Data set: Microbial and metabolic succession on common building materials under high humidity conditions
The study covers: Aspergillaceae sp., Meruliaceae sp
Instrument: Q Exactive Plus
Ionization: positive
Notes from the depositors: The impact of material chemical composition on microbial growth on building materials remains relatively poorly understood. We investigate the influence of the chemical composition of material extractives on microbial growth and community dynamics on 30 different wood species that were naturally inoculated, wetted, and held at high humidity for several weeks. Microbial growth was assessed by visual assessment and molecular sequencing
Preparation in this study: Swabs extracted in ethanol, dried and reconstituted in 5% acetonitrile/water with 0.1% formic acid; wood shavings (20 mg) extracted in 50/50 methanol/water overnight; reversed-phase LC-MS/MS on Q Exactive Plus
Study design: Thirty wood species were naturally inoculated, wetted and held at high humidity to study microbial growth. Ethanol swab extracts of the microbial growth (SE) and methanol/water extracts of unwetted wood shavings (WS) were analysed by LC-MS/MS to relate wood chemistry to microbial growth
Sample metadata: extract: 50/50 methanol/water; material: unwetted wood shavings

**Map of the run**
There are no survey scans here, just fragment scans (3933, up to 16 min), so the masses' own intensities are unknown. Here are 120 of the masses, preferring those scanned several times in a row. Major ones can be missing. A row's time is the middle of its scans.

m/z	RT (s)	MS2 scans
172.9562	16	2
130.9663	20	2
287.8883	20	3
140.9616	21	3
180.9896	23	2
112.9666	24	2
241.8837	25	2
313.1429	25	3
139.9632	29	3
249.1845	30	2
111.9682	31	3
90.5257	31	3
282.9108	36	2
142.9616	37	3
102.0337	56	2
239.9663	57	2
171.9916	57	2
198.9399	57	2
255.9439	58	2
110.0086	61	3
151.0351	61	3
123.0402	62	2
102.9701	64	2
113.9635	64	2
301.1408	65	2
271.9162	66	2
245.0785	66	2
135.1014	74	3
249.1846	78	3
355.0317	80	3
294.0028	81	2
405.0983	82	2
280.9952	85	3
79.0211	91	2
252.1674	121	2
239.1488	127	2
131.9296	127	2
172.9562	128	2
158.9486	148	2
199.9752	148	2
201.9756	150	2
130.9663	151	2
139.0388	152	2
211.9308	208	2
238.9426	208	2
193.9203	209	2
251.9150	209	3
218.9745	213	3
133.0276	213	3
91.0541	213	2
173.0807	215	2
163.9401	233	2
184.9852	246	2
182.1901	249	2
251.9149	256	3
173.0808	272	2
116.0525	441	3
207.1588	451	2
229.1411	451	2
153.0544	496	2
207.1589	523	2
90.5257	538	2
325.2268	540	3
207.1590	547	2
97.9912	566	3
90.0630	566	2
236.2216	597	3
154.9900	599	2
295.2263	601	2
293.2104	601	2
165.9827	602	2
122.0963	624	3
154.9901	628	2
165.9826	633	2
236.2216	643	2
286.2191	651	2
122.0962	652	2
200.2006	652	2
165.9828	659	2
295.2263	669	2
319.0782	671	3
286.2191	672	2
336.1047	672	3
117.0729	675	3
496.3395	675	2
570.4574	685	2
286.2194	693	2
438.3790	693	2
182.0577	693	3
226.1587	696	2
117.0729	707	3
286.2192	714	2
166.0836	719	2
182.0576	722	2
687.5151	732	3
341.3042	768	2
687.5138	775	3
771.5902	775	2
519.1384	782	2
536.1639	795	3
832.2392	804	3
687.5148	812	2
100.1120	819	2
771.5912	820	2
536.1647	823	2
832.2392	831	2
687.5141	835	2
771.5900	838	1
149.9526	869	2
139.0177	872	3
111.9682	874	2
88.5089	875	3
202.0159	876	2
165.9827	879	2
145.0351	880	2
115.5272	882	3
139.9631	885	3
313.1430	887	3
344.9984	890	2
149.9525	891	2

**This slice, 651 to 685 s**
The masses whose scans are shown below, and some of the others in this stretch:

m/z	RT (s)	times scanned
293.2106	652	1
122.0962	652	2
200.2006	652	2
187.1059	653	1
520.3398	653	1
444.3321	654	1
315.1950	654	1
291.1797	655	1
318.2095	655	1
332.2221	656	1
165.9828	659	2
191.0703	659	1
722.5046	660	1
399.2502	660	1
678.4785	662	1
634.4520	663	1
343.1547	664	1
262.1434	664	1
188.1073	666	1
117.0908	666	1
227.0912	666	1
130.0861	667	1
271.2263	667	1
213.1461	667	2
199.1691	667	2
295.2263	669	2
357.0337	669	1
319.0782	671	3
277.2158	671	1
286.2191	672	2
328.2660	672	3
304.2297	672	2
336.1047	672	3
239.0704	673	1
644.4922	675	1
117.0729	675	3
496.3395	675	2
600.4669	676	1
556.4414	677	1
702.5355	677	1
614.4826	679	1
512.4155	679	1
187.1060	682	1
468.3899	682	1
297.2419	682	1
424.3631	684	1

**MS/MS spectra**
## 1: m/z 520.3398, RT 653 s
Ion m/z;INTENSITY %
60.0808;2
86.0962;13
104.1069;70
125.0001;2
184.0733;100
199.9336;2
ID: Level 3: LPC 18:2 | C26H50NO7P | [M+H]+. The chain is known only by its carbons and double bonds.
Assigned peaks: m/z 184.0733 C5H15NO4P+; m/z 104.1069 C5H14NO+; m/z 86.0962 C5H12N+

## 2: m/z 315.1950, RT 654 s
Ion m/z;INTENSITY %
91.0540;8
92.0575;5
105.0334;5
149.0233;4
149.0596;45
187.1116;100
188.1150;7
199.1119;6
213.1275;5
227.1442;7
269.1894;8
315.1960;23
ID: [M+H]+ of C20H26O3. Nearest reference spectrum 1,4a-dimethyl-9-oxo-7-propan-2-yl-3,4,10,10a-tetrahydro-2H-phenanthrene-1-carboxylic acid, CC(C)c1ccc2c(c1)C(=O)CC1C(C)(C(=O)O)CCCC21C; the fit is partial, so an isomer is as likely.
Assigned peaks: m/z 315.1960 C20H27O3+ (precursor); m/z 269.1894 C19H25O+; m/z 227.1442 C16H19O+; m/z 213.1275 C15H17O+; m/z 199.1119 C14H15O+; m/z 187.1116 C13H15O+

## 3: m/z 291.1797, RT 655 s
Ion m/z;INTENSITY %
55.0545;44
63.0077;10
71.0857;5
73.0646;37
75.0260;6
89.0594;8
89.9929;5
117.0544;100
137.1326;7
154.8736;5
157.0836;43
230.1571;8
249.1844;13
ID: Likely formula C14H26O6 ([M+H]+, ion C14H27O6+).
Structure candidates for C14H26O6 [M+H]+, most likely first: CC(OC(=O)OC(C)(C)C)C(C)OC(=O)OC(C)(C)C: 8%; CC(C)COC(=O)OC(C)C(C)OC(=O)OCC(C)C: 4%; butan-2-yl 3-butan-2-yloxycarbonyloxybutan-2-yl carbonate, CCC(C)OC(=O)OC(C)C(C)OC(=O)OC(C)CC: 4%; something else: 84%
Assigned peaks: m/z 137.1326 C10H17+; m/z 117.0544 C5H9O3+; m/z 89.0594 C4H9O2+; m/z 73.0646 C4H9O+; m/z 71.0857 C5H11+; m/z 63.0077 CH3O3+; m/z 55.0545 C4H7+

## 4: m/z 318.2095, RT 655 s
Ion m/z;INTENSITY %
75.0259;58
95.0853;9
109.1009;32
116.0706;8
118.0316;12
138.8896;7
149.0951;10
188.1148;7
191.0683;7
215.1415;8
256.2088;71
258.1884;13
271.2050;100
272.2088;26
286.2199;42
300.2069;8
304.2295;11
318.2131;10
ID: Losses from the precursor: C2H4O2 to 258.1884. By mass alone: 116.0706 C5H10NO2+, 109.1009 C8H13+, 95.0853 C7H11+.

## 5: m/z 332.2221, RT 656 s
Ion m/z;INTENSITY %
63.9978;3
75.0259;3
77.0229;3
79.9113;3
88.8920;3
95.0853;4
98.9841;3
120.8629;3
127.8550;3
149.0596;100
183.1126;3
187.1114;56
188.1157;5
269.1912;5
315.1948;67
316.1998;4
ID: Appears at about the same time as scan 2, and the two masses fit one molecule, C20H26O3, as [M+H]+ there and [M+NH4]+ here. The ion is then C20H30NO3+.
Assigned peaks: m/z 315.1948 C20H27O3+; m/z 269.1912 C19H25O+; m/z 187.1114 C13H15O+; m/z 149.0596 C9H9O2+

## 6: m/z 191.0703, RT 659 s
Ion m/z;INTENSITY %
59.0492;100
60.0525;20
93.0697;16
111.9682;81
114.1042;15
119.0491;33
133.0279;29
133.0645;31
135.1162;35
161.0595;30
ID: Tentative composition C11H11O3+.
Assigned peaks: m/z 161.0595 C10H9O2+; m/z 133.0645 C9H9O+; m/z 133.0279 C8H5O2+; m/z 119.0491 C8H7O+; m/z 93.0697 C7H9+; m/z 59.0492 C3H7O+

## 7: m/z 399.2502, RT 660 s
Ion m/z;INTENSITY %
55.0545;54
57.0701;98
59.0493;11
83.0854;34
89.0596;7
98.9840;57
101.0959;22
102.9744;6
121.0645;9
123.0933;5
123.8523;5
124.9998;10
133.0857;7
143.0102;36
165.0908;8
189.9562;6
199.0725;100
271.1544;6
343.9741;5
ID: [M+H]+ of Tri(butoxyethyl)phosphate (C18H39O7P); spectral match. CCCCOCCOP(=O)(OCCOCCCC)OCCOCCCC.
Assigned peaks: m/z 199.0725 C6H16O5P+; m/z 143.0102 C2H8O5P+; m/z 124.9998 C2H6O4P+; m/z 101.0959 C6H13O+; m/z 98.9840 H4O4P+; m/z 89.0596 C4H9O2+; m/z 83.0854 C6H11+; m/z 59.0493 C3H7O+; m/z 57.0701 C4H9+; m/z 55.0545 C4H7+

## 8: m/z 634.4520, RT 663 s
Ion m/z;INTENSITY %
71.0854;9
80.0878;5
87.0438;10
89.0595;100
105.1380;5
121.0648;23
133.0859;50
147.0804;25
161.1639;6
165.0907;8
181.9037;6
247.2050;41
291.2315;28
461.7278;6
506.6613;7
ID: Tentative: Nonoxynol-9 (C33H60O10, [M+NH4]+), CCCCCCCCCc1ccc(OCCOCCOCCOCCOCCOCCOCCOCCOCCO)cc1, or a close isomer.
Assigned peaks: m/z 291.2315 C19H31O2+; m/z 247.2050 C17H27O+; m/z 165.0907 C10H13O2+; m/z 147.0804 C10H11O+; m/z 133.0859 C6H13O3+; m/z 121.0648 C8H9O+; m/z 89.0595 C4H9O2+; m/z 87.0438 C4H7O2+; m/z 71.0854 C5H11+

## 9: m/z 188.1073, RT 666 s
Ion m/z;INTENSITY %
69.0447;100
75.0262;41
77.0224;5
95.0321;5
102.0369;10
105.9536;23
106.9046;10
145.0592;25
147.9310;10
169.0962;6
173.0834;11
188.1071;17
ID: Unknown.

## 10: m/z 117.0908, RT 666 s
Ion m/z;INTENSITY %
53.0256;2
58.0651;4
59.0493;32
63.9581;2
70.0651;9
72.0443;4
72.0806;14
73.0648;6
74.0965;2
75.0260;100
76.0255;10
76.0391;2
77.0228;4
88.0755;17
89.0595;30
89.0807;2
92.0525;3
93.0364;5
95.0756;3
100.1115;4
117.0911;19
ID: The ion is C6H13O2+. Another ion of the same compound would help confirm this. Some main peaks are unassigned, so the spectrum may be mixed.

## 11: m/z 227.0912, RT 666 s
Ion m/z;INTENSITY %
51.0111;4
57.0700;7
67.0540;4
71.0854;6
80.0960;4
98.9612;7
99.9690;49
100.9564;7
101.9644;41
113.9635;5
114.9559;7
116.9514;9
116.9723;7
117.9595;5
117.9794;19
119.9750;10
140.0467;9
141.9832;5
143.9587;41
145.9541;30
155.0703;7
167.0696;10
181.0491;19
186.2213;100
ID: Likely formula C11H14O5 ([M+H]+, ion C11H15O5+). Some main peaks are unassigned, so the spectrum may be mixed.

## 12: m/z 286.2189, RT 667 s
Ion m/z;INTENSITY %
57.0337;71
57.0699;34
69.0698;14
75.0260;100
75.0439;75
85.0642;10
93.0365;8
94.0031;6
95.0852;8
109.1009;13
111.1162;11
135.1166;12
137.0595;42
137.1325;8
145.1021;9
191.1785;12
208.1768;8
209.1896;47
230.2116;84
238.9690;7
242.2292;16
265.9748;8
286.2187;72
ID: Losses from the precursor: CO2 to 242.2292. By mass alone: 145.1021 C11H13+, 137.1325 C10H17+, 111.1162 C8H15+, 109.1009 C8H13+, 95.0852 C7H11+, 75.0439 C3H7O2+, 69.0698 C5H9+, 57.0699 C4H9+, 57.0337 C3H5O+.

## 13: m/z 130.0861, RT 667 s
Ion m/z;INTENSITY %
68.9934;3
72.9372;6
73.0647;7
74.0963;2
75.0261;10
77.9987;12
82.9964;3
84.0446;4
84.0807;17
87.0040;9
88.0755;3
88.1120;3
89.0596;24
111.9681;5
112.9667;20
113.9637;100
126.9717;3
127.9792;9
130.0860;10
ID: Likely formula C6H11NO2 ([M+H]+, ion C6H12NO2+). Some main peaks are unassigned, so the spectrum may be mixed.

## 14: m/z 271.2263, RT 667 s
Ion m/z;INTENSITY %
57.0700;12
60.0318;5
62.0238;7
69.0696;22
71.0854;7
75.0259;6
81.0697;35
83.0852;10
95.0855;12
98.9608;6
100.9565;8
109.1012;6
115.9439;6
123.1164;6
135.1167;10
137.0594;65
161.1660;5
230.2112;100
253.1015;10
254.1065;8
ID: The ion is C16H31O3+.

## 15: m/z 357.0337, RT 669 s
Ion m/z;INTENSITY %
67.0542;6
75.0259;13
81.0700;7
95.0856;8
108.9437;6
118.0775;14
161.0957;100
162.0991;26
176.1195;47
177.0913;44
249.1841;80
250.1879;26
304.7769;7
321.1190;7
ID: Tentative composition C20H14KO2S+. Another ion of the same compound would help confirm this. Some main peaks are unassigned, so the spectrum may be mixed.

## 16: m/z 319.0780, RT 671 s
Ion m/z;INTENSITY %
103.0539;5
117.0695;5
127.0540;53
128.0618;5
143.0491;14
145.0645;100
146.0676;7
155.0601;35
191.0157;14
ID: Likely formula C20H14O2S ([M+H]+, ion C20H15O2S+). Class: Naphthalenes.
Structure candidates for C20H14O2S [M+H]+, most likely first: 2-naphthalen-2-ylsulfonylnaphthalene, O=S(=O)(c1ccc2ccccc2c1)c1ccc2ccccc2c1: 18%; 1-naphthalen-1-ylsulfonylnaphthalene, O=S(=O)(c1cccc2ccccc12)c1cccc2ccccc12: 15%; 2-naphthalen-1-ylsulfonylnaphthalene, O=S(=O)(c1ccc2ccccc2c1)c1cccc2ccccc12: 10%; something else: 57%
Assigned peaks: m/z 191.0157 C10H7O2S+; m/z 145.0645 C10H9O+; m/z 143.0491 C10H7O+; m/z 127.0540 C10H7+; m/z 117.0695 C9H9+; m/z 103.0539 C8H7+

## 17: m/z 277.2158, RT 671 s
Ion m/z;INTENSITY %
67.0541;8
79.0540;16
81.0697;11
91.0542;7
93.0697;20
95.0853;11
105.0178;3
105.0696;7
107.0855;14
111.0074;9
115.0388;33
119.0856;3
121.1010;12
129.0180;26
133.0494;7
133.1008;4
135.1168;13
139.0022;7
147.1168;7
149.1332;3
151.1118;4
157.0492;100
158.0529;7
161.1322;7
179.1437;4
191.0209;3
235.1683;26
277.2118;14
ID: The ion is C18H29O2+. Some main peaks are unassigned, so the spectrum may be mixed.

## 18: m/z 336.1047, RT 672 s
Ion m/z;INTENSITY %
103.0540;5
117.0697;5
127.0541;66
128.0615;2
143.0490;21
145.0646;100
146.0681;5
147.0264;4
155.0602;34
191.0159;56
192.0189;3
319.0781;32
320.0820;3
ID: Comes out with scan 16, and the two masses fit one molecule, C20H14O2S, as [M+H]+ there and [M+NH4]+ here. That would make the ion C20H18NO2S+.
Structure candidates for C20H14O2S [M+NH4]+, most likely first: 1-naphthalen-1-ylsulfonylnaphthalene, O=S(=O)(c1cccc2ccccc12)c1cccc2ccccc12: 21%; 2-naphthalen-2-ylsulfonylnaphthalene, O=S(=O)(c1ccc2ccccc2c1)c1ccc2ccccc2c1: 11%; 2-naphthalen-1-ylsulfonylnaphthalene, O=S(=O)(c1ccc2ccccc2c1)c1cccc2ccccc12: 6%; something else: 62%
Assigned peaks: m/z 319.0781 C20H15O2S+; m/z 191.0159 C10H7O2S+; m/z 145.0646 C10H9O+; m/z 143.0490 C10H7O+; m/z 127.0541 C10H7+; m/z 117.0697 C9H9+; m/z 103.0540 C8H7+

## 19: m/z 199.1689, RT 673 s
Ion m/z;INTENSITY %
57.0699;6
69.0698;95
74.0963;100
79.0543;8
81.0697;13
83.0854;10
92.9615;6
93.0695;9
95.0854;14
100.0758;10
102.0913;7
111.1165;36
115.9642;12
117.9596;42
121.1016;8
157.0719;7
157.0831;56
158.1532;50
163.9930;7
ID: Likely formula C12H22O2 ([M+H]+, ion C12H23O2+). Some main peaks are unassigned, so the spectrum may be mixed.

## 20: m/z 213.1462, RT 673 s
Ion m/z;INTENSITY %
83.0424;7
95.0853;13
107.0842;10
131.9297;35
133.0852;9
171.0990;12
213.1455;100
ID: Likely formula C10H22O3 ([M+Na]+, ion C10H22NaO3+). Another ion of the same compound would help confirm this.
Assigned peaks: m/z 213.1455 C10H22NaO3+ (precursor); m/z 171.0990 C7H16NaO3+; m/z 133.0852 C6H13O3+; m/z 95.0853 C7H11+

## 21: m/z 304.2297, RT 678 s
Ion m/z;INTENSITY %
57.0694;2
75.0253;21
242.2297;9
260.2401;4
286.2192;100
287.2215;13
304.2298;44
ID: Losses from the precursor: H2O to 286.2192. Ranked ion formulas (unconfirmed): C16H34NO2S+, score 0.36.

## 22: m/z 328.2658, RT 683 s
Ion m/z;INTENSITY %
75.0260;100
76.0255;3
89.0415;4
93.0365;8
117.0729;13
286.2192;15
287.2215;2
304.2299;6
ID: Losses from the precursor: C3H6 to 286.2192. Ranked ion formulas (unconfirmed): C19H38NOS+, score 0.45.

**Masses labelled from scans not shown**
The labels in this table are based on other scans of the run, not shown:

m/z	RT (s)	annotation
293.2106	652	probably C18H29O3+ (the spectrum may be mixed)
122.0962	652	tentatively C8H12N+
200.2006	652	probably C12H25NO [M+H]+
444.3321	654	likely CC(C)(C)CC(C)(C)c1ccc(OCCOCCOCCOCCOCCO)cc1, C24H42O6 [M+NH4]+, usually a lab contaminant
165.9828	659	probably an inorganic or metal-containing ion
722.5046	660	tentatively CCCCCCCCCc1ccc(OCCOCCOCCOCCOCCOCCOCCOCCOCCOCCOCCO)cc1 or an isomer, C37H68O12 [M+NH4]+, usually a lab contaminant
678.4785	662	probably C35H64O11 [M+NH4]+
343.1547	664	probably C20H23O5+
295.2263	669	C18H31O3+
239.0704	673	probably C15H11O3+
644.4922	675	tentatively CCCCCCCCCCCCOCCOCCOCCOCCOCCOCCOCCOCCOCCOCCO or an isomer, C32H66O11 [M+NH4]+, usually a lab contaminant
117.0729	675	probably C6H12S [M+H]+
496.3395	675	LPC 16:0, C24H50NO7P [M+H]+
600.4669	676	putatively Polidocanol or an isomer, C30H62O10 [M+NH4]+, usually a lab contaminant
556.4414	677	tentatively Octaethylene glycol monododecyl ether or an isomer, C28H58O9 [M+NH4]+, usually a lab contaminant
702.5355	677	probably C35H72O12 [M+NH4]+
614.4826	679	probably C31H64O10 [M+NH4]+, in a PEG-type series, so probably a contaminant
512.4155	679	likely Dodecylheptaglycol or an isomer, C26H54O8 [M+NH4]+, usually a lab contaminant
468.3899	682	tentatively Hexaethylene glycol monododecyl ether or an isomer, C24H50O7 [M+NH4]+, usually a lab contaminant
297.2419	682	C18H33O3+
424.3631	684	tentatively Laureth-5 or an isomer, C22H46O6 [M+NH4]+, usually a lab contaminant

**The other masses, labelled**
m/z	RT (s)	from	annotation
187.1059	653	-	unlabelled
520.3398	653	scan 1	LPC 18:2, C26H50NO7P [M+H]+
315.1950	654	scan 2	tentatively 1,4a-dimethyl-9-oxo-7-propan-2-yl-3,4,10,10a-tetrahydro-2H-phenanthrene-1-carboxylic acid or an isomer, C20H26O3 [M+H]+
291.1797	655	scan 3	probably C14H26O6 [M+H]+
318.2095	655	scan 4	unlabelled
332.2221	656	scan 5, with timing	probably [M+NH4]+ of the molecule that gives 315.1950 (C20H26O3)
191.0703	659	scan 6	tentatively C11H11O3+
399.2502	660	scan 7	putatively Tri(butoxyethyl)phosphate, C18H39O7P [M+H]+, usually a lab contaminant
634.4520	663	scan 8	tentatively Nonoxynol-9 or an isomer, C33H60O10 [M+NH4]+, usually a lab contaminant
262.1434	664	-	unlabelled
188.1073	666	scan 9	unlabelled
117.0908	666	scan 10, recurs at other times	probably C6H13O2+ (the spectrum may be mixed) (perhaps background, or a peak's tail)
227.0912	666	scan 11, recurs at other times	probably C11H14O5 [M+H]+ (the spectrum may be mixed) (perhaps background, or a peak's tail)
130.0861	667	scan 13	probably C6H11NO2 [M+H]+ (the spectrum may be mixed)
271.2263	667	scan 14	probably C16H31O3+
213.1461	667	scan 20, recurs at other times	probably C10H22O3 [M+Na]+ (perhaps background, or a peak's tail)
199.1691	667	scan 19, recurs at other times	probably C12H22O2 [M+H]+ (the spectrum may be mixed) (perhaps background, or a peak's tail)
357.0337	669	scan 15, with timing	probably [M+K]+ of the molecule that gives 319.0782 (C20H14O2S)
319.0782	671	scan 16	probably C20H14O2S [M+H]+
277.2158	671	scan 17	probably C18H29O2+ (the spectrum may be mixed)
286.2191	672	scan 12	unlabelled
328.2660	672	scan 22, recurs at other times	unlabelled (perhaps background, or a peak's tail)
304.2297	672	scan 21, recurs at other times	unlabelled (perhaps background, or a peak's tail)
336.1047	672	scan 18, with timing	probably [M+NH4]+ of the molecule that gives 319.0782 (C20H14O2S)
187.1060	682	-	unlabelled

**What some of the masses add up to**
- At 654 s, 2 masses probably come from one molecule, tentatively 1,4a-dimethyl-9-oxo-7-propan-2-yl-3,4,10,10a-tetrahydro-2H-phenanthrene-1-carboxylic acid or an isomer (C20H26O3): 315.1950 [M+H]+ and 332.2221 [M+NH4]+.
- At 671 s, 3 masses probably come from one molecule, C20H14O2S: 319.0782 [M+H]+, 336.1047 [M+NH4]+ and 357.0337 [M+K]+.